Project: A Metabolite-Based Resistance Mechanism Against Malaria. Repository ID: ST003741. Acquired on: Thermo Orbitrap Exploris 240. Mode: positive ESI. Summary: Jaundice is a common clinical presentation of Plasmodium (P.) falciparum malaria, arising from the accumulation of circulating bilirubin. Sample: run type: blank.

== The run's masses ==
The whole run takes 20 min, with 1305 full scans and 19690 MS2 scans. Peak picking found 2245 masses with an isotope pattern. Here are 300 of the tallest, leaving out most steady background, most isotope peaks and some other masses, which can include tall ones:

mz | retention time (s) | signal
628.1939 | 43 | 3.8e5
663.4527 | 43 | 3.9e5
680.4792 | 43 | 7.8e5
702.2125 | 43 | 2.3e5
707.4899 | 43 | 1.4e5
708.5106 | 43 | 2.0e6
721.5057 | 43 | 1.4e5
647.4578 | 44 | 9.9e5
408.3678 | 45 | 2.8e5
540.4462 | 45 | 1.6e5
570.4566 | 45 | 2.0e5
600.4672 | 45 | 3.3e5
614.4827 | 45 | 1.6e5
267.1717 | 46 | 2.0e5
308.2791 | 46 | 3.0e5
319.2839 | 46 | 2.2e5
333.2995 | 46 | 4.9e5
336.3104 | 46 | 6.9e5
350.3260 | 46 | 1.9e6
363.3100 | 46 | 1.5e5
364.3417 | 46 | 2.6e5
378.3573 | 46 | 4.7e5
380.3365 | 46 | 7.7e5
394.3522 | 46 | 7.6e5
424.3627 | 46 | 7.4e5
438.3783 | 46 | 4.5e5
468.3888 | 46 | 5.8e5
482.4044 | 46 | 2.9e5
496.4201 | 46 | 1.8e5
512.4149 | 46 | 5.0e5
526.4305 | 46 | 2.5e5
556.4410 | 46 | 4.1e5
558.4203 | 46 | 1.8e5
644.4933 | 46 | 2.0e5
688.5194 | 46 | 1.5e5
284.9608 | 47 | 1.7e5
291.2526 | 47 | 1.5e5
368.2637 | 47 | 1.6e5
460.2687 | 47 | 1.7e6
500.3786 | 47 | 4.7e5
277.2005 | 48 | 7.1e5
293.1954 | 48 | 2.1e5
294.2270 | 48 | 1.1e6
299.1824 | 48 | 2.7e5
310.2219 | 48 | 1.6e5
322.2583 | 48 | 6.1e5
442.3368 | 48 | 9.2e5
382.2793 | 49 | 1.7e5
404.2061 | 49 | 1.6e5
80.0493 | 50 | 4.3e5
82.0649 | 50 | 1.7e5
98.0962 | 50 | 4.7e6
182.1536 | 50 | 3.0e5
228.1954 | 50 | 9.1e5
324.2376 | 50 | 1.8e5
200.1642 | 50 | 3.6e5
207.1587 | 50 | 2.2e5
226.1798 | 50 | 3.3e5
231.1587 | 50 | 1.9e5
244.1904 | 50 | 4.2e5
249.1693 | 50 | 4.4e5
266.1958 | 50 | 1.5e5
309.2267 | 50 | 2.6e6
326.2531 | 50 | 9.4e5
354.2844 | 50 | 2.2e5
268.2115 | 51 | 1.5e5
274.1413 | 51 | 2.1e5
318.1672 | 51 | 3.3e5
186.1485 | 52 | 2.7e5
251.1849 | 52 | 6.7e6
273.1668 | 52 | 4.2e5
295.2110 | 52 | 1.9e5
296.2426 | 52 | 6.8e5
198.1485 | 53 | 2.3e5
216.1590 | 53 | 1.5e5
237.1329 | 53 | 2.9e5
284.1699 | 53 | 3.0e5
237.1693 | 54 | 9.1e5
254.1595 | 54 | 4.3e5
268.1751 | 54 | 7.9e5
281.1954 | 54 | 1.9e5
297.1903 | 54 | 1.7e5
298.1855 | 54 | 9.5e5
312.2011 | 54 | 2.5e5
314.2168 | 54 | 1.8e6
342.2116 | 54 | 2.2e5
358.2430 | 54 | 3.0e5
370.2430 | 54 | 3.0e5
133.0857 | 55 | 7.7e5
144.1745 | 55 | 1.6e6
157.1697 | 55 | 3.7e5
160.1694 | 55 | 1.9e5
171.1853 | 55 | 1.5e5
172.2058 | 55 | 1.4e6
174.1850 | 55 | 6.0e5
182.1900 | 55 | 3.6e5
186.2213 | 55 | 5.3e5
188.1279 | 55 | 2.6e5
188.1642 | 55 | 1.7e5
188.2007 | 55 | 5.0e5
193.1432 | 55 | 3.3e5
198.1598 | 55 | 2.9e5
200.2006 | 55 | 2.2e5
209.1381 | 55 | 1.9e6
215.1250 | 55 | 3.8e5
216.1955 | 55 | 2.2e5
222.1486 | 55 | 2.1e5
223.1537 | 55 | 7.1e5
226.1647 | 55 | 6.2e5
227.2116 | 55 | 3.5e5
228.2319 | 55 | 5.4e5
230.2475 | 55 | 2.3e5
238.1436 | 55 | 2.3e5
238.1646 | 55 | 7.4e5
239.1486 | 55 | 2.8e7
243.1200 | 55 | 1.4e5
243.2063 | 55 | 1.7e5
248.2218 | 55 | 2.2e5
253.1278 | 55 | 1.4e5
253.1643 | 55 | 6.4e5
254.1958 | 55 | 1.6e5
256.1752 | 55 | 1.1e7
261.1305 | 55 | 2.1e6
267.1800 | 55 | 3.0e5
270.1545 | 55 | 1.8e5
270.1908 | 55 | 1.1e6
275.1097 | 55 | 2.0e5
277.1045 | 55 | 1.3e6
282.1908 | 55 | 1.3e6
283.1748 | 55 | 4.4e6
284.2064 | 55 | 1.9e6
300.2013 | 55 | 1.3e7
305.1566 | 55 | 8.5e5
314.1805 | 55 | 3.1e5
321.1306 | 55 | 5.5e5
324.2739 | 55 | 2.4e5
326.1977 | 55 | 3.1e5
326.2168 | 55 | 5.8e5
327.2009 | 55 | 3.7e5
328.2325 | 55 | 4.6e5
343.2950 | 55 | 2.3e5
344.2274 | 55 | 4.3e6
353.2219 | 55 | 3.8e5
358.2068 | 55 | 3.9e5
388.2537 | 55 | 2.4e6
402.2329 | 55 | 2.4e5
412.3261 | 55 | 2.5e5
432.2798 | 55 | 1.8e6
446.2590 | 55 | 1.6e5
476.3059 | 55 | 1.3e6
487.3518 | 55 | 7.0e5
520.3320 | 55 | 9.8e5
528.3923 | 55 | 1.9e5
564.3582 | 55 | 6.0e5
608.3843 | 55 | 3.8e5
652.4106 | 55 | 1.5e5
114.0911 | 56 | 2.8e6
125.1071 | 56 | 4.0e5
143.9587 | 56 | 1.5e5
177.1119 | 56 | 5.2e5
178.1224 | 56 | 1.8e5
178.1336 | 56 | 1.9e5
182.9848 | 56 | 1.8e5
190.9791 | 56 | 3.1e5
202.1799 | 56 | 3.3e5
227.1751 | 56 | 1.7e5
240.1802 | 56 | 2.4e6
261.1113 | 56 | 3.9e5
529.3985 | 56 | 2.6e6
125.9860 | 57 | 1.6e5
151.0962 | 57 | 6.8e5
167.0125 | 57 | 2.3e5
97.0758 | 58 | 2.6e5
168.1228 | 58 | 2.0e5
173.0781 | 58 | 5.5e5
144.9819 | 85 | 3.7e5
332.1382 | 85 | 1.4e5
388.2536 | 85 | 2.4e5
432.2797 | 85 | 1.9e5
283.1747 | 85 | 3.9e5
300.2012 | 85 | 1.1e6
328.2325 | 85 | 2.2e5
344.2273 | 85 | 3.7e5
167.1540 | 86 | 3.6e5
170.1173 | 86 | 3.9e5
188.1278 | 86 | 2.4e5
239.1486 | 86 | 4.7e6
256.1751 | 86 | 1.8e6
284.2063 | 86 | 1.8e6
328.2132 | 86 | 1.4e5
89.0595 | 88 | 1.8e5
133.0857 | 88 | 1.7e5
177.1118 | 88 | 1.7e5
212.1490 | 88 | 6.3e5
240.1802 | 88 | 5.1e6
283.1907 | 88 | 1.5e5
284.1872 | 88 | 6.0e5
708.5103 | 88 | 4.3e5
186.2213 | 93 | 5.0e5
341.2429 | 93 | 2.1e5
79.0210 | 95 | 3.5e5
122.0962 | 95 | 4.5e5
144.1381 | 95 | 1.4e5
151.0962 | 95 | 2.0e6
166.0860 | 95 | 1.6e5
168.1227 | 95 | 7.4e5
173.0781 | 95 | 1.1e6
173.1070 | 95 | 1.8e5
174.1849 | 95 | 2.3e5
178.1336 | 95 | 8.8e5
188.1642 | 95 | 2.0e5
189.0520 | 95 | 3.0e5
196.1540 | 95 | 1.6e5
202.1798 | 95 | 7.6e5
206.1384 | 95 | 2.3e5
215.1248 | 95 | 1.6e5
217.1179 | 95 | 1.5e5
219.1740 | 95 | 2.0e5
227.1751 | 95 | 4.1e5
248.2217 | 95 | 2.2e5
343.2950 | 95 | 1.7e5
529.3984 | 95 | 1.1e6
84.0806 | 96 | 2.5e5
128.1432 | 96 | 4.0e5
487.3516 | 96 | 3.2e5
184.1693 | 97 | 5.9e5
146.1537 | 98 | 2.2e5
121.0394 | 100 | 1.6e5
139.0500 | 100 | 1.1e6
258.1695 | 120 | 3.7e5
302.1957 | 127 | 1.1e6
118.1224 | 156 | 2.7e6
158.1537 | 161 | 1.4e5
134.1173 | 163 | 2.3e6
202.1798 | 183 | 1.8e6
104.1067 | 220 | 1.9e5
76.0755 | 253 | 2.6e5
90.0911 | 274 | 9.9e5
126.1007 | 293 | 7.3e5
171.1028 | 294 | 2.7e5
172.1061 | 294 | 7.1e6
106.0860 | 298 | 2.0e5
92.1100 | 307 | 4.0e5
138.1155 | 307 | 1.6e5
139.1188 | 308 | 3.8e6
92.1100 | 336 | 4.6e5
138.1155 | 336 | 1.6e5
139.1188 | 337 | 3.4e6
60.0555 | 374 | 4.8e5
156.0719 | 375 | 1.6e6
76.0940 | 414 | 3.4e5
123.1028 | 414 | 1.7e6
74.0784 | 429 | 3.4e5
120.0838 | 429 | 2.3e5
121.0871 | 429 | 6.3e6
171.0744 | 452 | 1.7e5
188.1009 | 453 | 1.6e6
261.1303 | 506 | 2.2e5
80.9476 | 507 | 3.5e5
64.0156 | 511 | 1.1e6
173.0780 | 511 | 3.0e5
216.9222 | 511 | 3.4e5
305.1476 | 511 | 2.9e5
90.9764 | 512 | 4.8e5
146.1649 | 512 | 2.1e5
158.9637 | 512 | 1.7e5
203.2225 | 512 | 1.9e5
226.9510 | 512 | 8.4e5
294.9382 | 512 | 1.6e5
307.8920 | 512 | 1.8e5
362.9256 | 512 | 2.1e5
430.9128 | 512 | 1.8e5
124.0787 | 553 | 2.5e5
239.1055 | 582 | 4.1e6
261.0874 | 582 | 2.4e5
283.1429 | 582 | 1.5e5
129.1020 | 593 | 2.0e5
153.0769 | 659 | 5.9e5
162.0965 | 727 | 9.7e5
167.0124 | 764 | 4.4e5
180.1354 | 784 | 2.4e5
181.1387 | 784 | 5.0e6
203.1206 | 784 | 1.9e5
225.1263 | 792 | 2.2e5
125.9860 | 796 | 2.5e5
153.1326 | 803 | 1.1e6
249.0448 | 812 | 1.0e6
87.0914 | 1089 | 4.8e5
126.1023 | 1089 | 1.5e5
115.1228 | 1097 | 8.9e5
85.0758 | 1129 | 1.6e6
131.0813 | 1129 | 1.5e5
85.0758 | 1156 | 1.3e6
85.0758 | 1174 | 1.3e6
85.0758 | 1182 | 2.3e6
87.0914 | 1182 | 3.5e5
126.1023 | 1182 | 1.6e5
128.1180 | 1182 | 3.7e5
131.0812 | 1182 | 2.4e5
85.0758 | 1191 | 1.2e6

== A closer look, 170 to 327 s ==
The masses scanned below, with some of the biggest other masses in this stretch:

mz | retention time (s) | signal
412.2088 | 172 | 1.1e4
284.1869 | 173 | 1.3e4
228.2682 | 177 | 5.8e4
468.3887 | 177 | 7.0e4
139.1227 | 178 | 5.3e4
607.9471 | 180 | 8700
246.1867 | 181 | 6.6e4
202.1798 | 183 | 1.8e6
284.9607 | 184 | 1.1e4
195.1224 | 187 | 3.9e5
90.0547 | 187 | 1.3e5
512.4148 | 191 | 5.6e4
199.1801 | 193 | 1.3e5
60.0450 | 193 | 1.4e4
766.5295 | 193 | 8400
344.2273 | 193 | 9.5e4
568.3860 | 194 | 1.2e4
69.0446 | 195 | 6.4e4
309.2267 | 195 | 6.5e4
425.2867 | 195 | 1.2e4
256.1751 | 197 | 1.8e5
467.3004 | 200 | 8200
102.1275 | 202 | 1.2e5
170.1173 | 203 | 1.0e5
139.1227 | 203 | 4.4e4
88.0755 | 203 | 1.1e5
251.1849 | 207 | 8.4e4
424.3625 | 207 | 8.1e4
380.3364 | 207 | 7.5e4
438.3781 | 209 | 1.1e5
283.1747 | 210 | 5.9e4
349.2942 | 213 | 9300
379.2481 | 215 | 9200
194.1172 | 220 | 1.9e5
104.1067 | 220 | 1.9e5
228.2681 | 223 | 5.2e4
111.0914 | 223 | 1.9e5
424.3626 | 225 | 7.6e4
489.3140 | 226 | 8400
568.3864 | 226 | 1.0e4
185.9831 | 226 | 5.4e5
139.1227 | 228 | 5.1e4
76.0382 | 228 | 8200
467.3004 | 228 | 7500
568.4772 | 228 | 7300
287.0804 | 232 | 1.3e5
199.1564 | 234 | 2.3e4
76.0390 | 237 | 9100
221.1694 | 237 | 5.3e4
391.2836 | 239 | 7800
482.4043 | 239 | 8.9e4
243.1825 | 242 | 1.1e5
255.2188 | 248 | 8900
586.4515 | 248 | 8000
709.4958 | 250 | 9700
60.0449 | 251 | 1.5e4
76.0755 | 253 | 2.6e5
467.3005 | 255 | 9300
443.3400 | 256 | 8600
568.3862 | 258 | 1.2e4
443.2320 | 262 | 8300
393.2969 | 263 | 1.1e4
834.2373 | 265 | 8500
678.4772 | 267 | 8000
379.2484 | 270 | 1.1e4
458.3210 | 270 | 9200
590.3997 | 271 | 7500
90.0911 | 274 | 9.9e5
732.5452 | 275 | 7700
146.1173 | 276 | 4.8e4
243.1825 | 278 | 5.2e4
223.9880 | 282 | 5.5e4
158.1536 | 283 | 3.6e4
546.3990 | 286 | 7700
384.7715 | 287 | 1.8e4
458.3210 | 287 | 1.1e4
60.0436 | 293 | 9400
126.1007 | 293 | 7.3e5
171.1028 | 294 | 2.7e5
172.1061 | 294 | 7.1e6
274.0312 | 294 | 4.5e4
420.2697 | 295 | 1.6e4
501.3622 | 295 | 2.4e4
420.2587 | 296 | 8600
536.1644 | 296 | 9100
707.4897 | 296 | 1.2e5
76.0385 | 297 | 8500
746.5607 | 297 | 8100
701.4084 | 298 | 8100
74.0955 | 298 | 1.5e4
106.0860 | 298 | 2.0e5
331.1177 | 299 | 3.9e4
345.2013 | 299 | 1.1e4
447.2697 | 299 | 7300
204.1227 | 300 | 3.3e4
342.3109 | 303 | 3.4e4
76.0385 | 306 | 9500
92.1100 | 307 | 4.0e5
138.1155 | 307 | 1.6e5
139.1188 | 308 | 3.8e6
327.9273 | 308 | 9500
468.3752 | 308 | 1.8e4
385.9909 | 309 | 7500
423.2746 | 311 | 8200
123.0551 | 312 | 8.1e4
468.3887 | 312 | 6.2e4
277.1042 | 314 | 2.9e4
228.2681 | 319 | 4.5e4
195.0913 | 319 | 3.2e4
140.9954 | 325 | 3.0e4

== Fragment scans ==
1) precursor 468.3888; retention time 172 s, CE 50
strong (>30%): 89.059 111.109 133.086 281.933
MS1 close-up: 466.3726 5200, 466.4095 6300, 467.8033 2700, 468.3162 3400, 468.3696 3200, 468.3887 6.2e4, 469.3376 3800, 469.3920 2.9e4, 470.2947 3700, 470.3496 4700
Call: Tentatively Hexaethylene glycol monododecyl ether, CCCCCCCCCCCCOCCOCCOCCOCCOCCOCCO or a related isomer (C24H50O7, [M+NH4]+). This scan alone may not settle the call. (p = 0.50).
Ranked candidates for C24H50O7 [M+NH4]+: 0.25 Hexaethylene glycol monododecyl ether, CCCCCCCCCCCCOCCOCCOCCOCCOCCOCCO | 0.75 not listed

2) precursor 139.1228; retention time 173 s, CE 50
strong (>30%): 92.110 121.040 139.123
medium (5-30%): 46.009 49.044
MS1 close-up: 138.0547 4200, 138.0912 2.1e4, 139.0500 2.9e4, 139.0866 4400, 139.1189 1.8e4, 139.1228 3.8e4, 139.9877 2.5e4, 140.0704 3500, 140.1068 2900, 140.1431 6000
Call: Ion formula C8H15N2+; adduct and structure open. This scan alone may not settle the call. The spectrum may be mixed.

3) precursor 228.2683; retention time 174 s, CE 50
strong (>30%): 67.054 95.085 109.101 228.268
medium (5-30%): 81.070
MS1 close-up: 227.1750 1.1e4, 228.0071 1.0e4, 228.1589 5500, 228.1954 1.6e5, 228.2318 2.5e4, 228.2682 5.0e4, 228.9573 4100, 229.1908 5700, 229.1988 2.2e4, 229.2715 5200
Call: Ion formula C15H34N+; adduct and structure open. The spectrum may be mixed.

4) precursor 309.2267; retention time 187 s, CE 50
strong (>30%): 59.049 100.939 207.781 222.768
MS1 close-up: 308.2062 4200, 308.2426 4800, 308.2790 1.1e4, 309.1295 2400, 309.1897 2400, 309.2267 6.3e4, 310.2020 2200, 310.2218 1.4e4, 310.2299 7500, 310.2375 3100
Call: Ion formula probably C15H33O6+. Much of the strong signal is not assigned to this ion.

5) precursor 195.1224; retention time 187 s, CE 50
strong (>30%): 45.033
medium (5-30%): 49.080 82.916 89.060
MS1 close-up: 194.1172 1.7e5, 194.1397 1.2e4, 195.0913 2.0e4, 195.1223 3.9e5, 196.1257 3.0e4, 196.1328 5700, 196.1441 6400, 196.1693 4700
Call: C8H19O5+; most likely C8H18O5 as [M+H]+. No structure assigned. (p = 0.77).
Assigned peaks: 89.060 C4H9O2+ | 45.033 C2H5O+

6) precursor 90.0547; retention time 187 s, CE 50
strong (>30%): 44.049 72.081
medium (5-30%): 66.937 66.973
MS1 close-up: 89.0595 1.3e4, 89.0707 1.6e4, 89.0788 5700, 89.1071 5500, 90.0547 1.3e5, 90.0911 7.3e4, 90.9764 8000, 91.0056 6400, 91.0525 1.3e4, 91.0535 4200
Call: C3H8NO2+; most likely C3H7NO2 as [M+H]+. No structure assigned. (p = 0.73).
Assigned peaks: 44.049 C2H6N+
Ranked candidates for C3H7NO2 [M+H]+: 0.26 Sarcosine, CNCC(=O)O | 0.03 beta-Alanine, NCCC(=O)O | 0.71 not listed

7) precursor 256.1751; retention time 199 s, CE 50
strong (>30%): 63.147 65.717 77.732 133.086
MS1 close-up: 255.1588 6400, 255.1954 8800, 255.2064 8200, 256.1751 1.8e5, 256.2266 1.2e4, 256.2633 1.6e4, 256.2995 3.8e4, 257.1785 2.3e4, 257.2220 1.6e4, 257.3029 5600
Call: Ion formula C10H26NO6+; adduct and structure open. This ion alone may not settle the call. Much of the strong signal is not assigned to this ion.

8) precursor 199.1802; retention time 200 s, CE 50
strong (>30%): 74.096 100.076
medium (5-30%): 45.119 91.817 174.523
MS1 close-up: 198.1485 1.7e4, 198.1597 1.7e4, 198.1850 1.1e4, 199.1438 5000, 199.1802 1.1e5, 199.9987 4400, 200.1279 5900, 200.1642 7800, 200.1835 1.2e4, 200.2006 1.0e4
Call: C11H23N2O+; most likely C11H22N2O as [M+H]+. No structure assigned. (p = 0.89). Likely class: Organic carbonic acids and derivatives.
Assigned peaks: 100.076 C5H10NO+ | 74.096 C4H12N+
Ranked candidates for C11H22N2O [M+H]+: 0.22 3-cyclohexyl-1,1-diethylurea, CCN(CC)C(=O)NC1CCCCC1 | 0.78 not listed

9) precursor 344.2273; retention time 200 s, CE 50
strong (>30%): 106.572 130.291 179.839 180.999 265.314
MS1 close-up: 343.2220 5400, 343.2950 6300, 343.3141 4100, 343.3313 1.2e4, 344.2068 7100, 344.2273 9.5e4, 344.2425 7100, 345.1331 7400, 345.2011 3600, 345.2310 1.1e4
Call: Ion formula probably C14H34NO8+. This scan alone may not settle the call. Much of the strong signal is not assigned to this ion.

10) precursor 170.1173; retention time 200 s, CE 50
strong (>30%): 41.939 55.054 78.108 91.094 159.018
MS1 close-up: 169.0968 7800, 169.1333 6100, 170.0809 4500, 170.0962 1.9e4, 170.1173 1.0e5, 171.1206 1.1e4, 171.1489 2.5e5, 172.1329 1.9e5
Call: Ion formula C9H16NO2+; adduct and structure open. Much of the strong signal is not assigned to this ion.

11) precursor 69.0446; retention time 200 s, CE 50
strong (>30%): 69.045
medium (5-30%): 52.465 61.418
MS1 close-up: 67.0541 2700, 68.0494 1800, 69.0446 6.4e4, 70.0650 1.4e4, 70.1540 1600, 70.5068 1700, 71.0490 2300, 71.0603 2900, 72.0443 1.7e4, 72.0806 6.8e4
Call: Ion formula probably C3H5N2+. Possibly formed in the source.

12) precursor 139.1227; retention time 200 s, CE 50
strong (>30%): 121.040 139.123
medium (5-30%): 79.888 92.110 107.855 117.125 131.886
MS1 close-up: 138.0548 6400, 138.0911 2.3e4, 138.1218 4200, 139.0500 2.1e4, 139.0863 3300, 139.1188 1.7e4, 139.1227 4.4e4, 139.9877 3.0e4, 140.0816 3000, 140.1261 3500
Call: Ion formula C8H15N2+; adduct and structure open. This scan alone may not settle the call. The spectrum may be mixed.

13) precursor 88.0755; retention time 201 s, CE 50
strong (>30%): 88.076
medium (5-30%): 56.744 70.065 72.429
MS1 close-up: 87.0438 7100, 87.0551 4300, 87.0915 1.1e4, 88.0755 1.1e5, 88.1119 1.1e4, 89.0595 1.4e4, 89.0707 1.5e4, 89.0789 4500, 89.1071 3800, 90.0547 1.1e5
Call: Ion formula C4H10NO+; adduct and structure open. This scan alone may not settle the call. (p = 0.98).
Assigned peaks: 88.076 C4H10NO+ precursor | 70.065 C4H8N+
Ranked candidates for C4H9NO [M+H]+: 0.09 2-(1-Aziridinyl)ethanol, OCCN1CC1 | 0.05 (1-methylaziridin-2-yl)methanol, CN1CC1CO | 0.04 1-(methylamino)prop-2-en-1-ol, C=CC(O)NC | 0.03 2-aminobut-3-en-2-ol, C=CC(C)(N)O | 0.79 not listed

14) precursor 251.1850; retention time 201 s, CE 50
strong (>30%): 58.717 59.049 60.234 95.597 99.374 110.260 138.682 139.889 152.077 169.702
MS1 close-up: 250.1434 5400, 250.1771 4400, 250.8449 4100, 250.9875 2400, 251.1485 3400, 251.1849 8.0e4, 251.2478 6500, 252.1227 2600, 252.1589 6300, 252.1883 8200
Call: Ion formula probably C12H27O5+. Much of the strong signal is not assigned to this ion.

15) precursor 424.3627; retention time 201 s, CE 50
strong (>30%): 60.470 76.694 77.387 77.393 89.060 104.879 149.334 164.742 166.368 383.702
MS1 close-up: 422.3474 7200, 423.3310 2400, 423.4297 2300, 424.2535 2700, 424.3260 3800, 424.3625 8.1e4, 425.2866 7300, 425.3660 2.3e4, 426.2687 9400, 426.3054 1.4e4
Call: Ion formula probably C22H50NO6+. This scan alone may not settle the call. Much of the strong signal is not assigned to this ion.

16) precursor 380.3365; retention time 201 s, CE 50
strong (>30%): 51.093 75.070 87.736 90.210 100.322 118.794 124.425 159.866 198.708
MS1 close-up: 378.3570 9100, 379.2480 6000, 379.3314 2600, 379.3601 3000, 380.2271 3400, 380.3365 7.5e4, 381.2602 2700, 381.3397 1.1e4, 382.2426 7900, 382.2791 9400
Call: Ion formula probably C20H46NO5+. This scan alone may not settle the call. Much of the strong signal is not assigned to this ion.

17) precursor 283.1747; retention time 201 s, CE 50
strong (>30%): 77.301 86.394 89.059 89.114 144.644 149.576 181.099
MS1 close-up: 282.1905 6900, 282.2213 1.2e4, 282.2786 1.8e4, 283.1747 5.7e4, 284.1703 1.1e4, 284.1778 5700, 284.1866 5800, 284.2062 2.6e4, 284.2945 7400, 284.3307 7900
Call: Ion formula probably C12H27O7+. Much of the strong signal is not assigned to this ion.

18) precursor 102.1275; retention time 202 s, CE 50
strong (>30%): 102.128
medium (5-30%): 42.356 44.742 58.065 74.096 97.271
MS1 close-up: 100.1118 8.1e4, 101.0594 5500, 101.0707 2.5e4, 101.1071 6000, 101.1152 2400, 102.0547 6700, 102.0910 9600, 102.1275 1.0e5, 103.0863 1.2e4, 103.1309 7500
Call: C6H16N+; most likely C6H15N as [M+H]+. No structure assigned. (p = 0.91). Likely class: Organonitrogen compounds.
Assigned peaks: 102.128 C6H16N+ precursor | 74.096 C4H12N+ | 58.065 C3H8N+
Ranked candidates for C6H15N [M+H]+: 0.45 Triethylamine, CCN(CC)CC | 0.55 not listed

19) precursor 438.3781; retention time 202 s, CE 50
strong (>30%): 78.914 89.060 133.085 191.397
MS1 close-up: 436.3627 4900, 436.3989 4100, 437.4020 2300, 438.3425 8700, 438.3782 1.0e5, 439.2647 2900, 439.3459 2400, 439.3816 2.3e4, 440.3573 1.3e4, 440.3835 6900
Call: Ion formula probably C23H52NO6+. This scan alone may not settle the call. (p = 0.69)

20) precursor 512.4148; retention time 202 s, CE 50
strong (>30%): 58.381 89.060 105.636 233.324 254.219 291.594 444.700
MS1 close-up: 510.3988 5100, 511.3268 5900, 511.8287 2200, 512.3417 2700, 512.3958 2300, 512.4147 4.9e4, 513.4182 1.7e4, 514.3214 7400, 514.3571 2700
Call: Ion formula C26H58NO8+; adduct and structure open. This scan alone may not settle the call. Much of the strong signal is not assigned to this ion.

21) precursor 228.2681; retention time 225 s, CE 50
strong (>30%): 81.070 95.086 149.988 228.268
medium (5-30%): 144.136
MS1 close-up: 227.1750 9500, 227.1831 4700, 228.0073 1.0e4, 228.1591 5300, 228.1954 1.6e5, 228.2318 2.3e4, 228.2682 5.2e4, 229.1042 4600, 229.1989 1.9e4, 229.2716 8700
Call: Ion formula C15H34N+; adduct and structure open. The spectrum may be mixed.

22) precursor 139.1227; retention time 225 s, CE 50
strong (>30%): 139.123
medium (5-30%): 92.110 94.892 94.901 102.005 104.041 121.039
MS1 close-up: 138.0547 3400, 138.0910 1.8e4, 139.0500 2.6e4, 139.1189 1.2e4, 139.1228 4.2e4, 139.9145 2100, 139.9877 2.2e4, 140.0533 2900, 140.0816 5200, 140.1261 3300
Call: Ion formula C8H15N2+; adduct and structure open. This scan alone may not settle the call.

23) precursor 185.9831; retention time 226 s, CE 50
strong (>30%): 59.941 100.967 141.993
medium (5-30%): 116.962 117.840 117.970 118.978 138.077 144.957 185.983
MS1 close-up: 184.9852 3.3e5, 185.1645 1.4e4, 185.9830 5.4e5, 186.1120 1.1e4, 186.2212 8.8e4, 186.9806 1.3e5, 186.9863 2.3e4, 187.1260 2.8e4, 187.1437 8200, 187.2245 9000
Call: Likely inorganic or metal-containing ion. (p = 0.80)

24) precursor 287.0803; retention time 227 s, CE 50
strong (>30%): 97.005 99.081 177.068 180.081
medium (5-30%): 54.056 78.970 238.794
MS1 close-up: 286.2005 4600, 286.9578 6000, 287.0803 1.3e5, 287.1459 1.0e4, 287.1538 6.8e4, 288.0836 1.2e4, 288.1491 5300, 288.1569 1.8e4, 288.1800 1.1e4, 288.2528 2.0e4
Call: Ion formula probably C9H21O6P2+. This scan alone may not settle the call.

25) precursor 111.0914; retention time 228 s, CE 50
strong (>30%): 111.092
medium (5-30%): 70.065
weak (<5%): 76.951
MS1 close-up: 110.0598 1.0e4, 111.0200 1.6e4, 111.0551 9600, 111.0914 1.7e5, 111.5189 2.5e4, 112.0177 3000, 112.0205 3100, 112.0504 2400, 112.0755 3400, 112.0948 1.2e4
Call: Ion formula C6H11N2+; adduct and structure open. This scan alone may not settle the call. (p = 0.98).
Assigned peaks: 111.092 C6H11N2+ precursor | 70.065 C4H8N+

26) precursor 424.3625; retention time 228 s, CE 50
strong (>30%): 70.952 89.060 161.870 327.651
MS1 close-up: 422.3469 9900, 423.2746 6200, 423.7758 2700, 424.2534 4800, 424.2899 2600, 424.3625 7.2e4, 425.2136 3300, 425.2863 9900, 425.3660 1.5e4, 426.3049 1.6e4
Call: Ion formula probably C22H50NO6+. This scan alone may not settle the call. Much of the strong signal is not assigned to this ion.

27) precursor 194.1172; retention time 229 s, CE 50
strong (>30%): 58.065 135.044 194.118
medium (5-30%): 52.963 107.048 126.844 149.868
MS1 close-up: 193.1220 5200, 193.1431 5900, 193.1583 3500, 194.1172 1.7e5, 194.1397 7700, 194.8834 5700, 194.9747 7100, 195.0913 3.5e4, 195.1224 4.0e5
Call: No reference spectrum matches. No confident formula. Losses from the precursor: C3H9N to 135.044.

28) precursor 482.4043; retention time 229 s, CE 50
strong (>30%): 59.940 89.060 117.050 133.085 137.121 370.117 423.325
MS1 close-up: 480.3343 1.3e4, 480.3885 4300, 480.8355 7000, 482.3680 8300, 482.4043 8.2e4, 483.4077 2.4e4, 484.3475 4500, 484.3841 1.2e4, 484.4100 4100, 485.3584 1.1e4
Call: Ion formula C25H56NO7+; adduct and structure open. This scan alone may not settle the call.

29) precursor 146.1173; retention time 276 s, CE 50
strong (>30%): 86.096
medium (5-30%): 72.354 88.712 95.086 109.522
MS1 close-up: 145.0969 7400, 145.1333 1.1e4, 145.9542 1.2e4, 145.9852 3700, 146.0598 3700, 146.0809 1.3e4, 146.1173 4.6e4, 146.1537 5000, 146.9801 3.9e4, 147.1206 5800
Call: Ion formula probably C7H16NO2+. Possibly formed in the source. (p = 0.85).
Assigned peaks: 86.096 C5H12N+

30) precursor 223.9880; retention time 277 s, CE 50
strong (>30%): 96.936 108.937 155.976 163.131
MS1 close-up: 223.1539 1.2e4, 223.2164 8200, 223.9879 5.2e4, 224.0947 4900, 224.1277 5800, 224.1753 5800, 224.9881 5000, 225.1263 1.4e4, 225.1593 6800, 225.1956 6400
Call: Likely inorganic or metal-containing ion. (p = 0.65)

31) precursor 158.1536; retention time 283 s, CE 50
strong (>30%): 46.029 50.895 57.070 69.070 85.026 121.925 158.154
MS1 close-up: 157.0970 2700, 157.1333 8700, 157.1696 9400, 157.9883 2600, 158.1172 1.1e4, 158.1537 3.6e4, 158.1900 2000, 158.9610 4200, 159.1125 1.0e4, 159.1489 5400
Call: C9H20NO+; most likely C9H19NO as [M+H]+. No structure assigned. (p = 0.92).
Assigned peaks: 158.154 C9H20NO+ precursor | 69.070 C5H9+ | 57.070 C4H9+ | 46.029 CH4NO+
Ranked candidates for C9H19NO [M+H]+: 0.27 1-Hydroxy-2,2,6,6-tetramethylpiperidine, CC1(C)CCCC(C)(C)N1O | 0.73 not listed

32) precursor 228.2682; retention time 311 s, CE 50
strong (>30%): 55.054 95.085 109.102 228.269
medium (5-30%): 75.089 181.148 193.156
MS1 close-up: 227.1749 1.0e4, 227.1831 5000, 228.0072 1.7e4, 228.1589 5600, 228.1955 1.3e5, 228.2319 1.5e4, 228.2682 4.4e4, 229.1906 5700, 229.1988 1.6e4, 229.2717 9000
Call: Ion formula probably C15H34N+. This scan alone may not settle the call. The spectrum may be mixed.

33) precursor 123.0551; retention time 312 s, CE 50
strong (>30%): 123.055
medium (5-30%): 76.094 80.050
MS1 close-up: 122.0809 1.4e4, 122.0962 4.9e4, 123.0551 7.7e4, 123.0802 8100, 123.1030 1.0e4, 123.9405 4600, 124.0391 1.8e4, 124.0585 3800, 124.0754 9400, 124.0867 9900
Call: C6H7N2O+; most likely C6H6N2O as [M+H]+. No structure assigned. This scan alone may not settle the call. (p = 0.85).
Assigned peaks: 123.055 C6H7N2O+ precursor | 80.050 C5H6N+
Ranked candidates for C6H6N2O [M+H]+: 0.39 Nicotinamide, NC(=O)c1cccnc1 | 0.09 Isonicotinamide, NC(=O)c1ccncc1 | 0.05 4H-pyrrolo[1,2-e][1,2,5]oxadiazine, C1=NOc2cccn2C1 | 0.47 not listed

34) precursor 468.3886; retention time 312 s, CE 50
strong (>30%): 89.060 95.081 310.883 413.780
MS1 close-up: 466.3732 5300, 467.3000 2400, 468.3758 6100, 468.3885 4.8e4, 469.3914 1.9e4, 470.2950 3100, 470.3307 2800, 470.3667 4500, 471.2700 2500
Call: Ion formula probably C24H54NO7+. This scan alone may not settle the call. Much of the strong signal is not assigned to this ion.

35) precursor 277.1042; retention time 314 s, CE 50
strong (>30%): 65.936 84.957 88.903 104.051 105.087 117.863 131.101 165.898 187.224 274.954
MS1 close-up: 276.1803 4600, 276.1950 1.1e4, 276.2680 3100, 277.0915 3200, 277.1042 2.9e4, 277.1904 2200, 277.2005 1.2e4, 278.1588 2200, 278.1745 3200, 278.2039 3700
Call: Ion formula probably C10H22KO6+. This ion alone may not settle the call. Much of the strong signal is not assigned to this ion.

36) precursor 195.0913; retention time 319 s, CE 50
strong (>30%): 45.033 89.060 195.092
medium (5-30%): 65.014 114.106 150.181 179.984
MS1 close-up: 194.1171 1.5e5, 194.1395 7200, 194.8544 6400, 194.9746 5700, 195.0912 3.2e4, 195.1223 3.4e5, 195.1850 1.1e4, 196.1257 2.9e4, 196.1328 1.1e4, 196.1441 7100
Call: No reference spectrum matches. No confident formula. The spectrum may be mixed.

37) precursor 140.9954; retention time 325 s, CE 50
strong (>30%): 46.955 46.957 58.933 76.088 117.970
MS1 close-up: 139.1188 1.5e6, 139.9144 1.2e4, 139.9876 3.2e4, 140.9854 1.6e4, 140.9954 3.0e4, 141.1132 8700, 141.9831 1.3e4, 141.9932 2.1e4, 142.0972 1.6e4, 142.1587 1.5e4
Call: Likely inorganic or metal-containing ion. (p = 0.65) The spectrum may be mixed.

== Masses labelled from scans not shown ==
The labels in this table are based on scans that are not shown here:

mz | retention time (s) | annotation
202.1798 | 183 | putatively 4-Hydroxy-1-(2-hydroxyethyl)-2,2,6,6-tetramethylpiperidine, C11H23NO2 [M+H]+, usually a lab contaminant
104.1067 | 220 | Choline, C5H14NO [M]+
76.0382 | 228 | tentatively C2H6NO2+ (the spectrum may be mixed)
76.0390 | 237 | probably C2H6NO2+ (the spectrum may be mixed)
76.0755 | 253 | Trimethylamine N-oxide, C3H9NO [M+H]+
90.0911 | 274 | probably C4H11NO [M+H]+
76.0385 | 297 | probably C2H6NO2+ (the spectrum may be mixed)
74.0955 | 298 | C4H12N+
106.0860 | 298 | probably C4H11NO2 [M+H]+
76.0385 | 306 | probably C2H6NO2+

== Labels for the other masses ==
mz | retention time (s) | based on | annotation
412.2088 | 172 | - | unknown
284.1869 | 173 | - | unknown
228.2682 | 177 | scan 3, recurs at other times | probably C15H34N+ (the spectrum may be mixed) (perhaps background, or a peak's tail)
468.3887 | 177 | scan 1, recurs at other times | tentatively Hexaethylene glycol monododecyl ether or an isomer, C24H50O7 [M+NH4]+, usually a lab contaminant (perhaps background, or a peak's tail)
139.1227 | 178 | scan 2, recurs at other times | probably C8H15N2+ (the spectrum may be mixed) (perhaps background, or a peak's tail)
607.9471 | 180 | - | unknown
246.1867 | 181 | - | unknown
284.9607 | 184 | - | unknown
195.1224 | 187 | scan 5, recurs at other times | probably C8H18O5 [M+H]+ (perhaps background, or a peak's tail)
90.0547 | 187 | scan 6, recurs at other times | probably C3H7NO2 [M+H]+ (perhaps background, or a peak's tail)
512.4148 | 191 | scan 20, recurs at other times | probably C26H58NO8+ (the spectrum may be mixed) (perhaps background, or a peak's tail)
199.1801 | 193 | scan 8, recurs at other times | probably C11H22N2O [M+H]+ (perhaps background, or a peak's tail)
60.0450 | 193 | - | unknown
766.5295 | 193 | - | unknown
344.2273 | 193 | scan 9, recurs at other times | tentatively C14H34NO8+ (the spectrum may be mixed) (perhaps background, or a peak's tail)
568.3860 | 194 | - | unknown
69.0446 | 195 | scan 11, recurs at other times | tentatively C3H5N2+ (perhaps background, or a peak's tail)
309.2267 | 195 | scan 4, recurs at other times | tentatively C15H33O6+ (the spectrum may be mixed) (perhaps background, or a peak's tail)
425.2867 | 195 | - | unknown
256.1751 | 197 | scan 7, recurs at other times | probably C10H26NO6+ (the spectrum may be mixed) (perhaps background, or a peak's tail)
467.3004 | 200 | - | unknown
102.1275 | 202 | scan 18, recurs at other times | probably C6H15N [M+H]+ (perhaps background, or a peak's tail)
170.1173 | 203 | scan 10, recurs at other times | probably C9H16NO2+ (the spectrum may be mixed) (perhaps background, or a peak's tail)
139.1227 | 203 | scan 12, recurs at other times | probably C8H15N2+ (the spectrum may be mixed) (perhaps background, or a peak's tail)
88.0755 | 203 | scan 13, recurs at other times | probably C4H10NO+ (perhaps background, or a peak's tail)
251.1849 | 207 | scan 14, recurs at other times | tentatively C12H27O5+ (the spectrum may be mixed) (perhaps background, or a peak's tail)
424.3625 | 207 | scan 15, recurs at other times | tentatively C22H50NO6+ (the spectrum may be mixed) (perhaps background, or a peak's tail)
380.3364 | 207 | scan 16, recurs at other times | tentatively C20H46NO5+ (the spectrum may be mixed) (perhaps background, or a peak's tail)
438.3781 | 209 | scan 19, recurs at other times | tentatively C23H52NO6+ (perhaps background, or a peak's tail)
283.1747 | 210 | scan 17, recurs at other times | tentatively C12H27O7+ (the spectrum may be mixed) (perhaps background, or a peak's tail)
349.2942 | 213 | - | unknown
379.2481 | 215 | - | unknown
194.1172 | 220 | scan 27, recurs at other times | unknown (perhaps background, or a peak's tail)
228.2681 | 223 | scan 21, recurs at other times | probably C15H34N+ (the spectrum may be mixed) (perhaps background, or a peak's tail)
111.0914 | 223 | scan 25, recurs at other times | probably C6H11N2+ (perhaps background, or a peak's tail)
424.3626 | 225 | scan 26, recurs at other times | tentatively C22H50NO6+ (the spectrum may be mixed) (perhaps background, or a peak's tail)
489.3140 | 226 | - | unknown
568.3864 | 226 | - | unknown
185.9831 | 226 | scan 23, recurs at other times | probably an inorganic or metal-containing ion (perhaps background, or a peak's tail)
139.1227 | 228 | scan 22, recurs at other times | probably C8H15N2+ (perhaps background, or a peak's tail)
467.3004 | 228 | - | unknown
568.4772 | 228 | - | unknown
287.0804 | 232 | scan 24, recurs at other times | tentatively C9H21O6P2+ (perhaps background, or a peak's tail)
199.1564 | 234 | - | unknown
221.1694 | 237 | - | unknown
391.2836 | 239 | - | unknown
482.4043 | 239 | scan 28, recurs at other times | probably C25H56NO7+ (perhaps background, or a peak's tail)
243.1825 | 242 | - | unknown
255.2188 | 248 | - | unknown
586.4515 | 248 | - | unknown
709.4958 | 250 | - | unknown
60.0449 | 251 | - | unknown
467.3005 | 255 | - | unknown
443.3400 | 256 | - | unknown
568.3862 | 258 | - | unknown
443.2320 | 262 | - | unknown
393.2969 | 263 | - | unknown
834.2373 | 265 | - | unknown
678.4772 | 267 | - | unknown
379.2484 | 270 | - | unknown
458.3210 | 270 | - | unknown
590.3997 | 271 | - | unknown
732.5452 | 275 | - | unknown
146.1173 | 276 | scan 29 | tentatively C7H16NO2+
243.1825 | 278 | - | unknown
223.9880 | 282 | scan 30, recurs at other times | probably an inorganic or metal-containing ion (perhaps background, or a peak's tail)
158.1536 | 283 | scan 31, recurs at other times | probably C9H19NO [M+H]+ (perhaps background, or a peak's tail)
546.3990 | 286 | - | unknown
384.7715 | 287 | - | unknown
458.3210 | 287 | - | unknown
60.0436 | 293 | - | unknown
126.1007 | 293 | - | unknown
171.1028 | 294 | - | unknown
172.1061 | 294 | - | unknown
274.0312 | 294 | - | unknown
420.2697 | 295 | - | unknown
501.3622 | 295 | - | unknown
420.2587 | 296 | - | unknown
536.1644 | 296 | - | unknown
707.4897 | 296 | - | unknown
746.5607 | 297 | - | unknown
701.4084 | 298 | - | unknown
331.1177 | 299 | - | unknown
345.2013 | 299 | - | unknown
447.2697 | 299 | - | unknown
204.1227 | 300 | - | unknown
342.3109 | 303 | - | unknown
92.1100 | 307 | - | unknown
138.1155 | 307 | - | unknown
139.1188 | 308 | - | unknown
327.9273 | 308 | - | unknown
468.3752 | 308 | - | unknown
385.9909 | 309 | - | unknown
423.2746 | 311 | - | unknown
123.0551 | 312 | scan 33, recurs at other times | probably C6H6N2O [M+H]+ (perhaps background, or a peak's tail)
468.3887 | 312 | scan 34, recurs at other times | tentatively C24H54NO7+ (the spectrum may be mixed) (perhaps background, or a peak's tail)
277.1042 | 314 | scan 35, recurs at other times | tentatively C10H22KO6+ (the spectrum may be mixed) (perhaps background, or a peak's tail)
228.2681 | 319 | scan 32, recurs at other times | tentatively C15H34N+ (the spectrum may be mixed) (perhaps background, or a peak's tail)
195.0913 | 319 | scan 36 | unknown
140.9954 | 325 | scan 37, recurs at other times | probably an inorganic or metal-containing ion (perhaps background, or a peak's tail)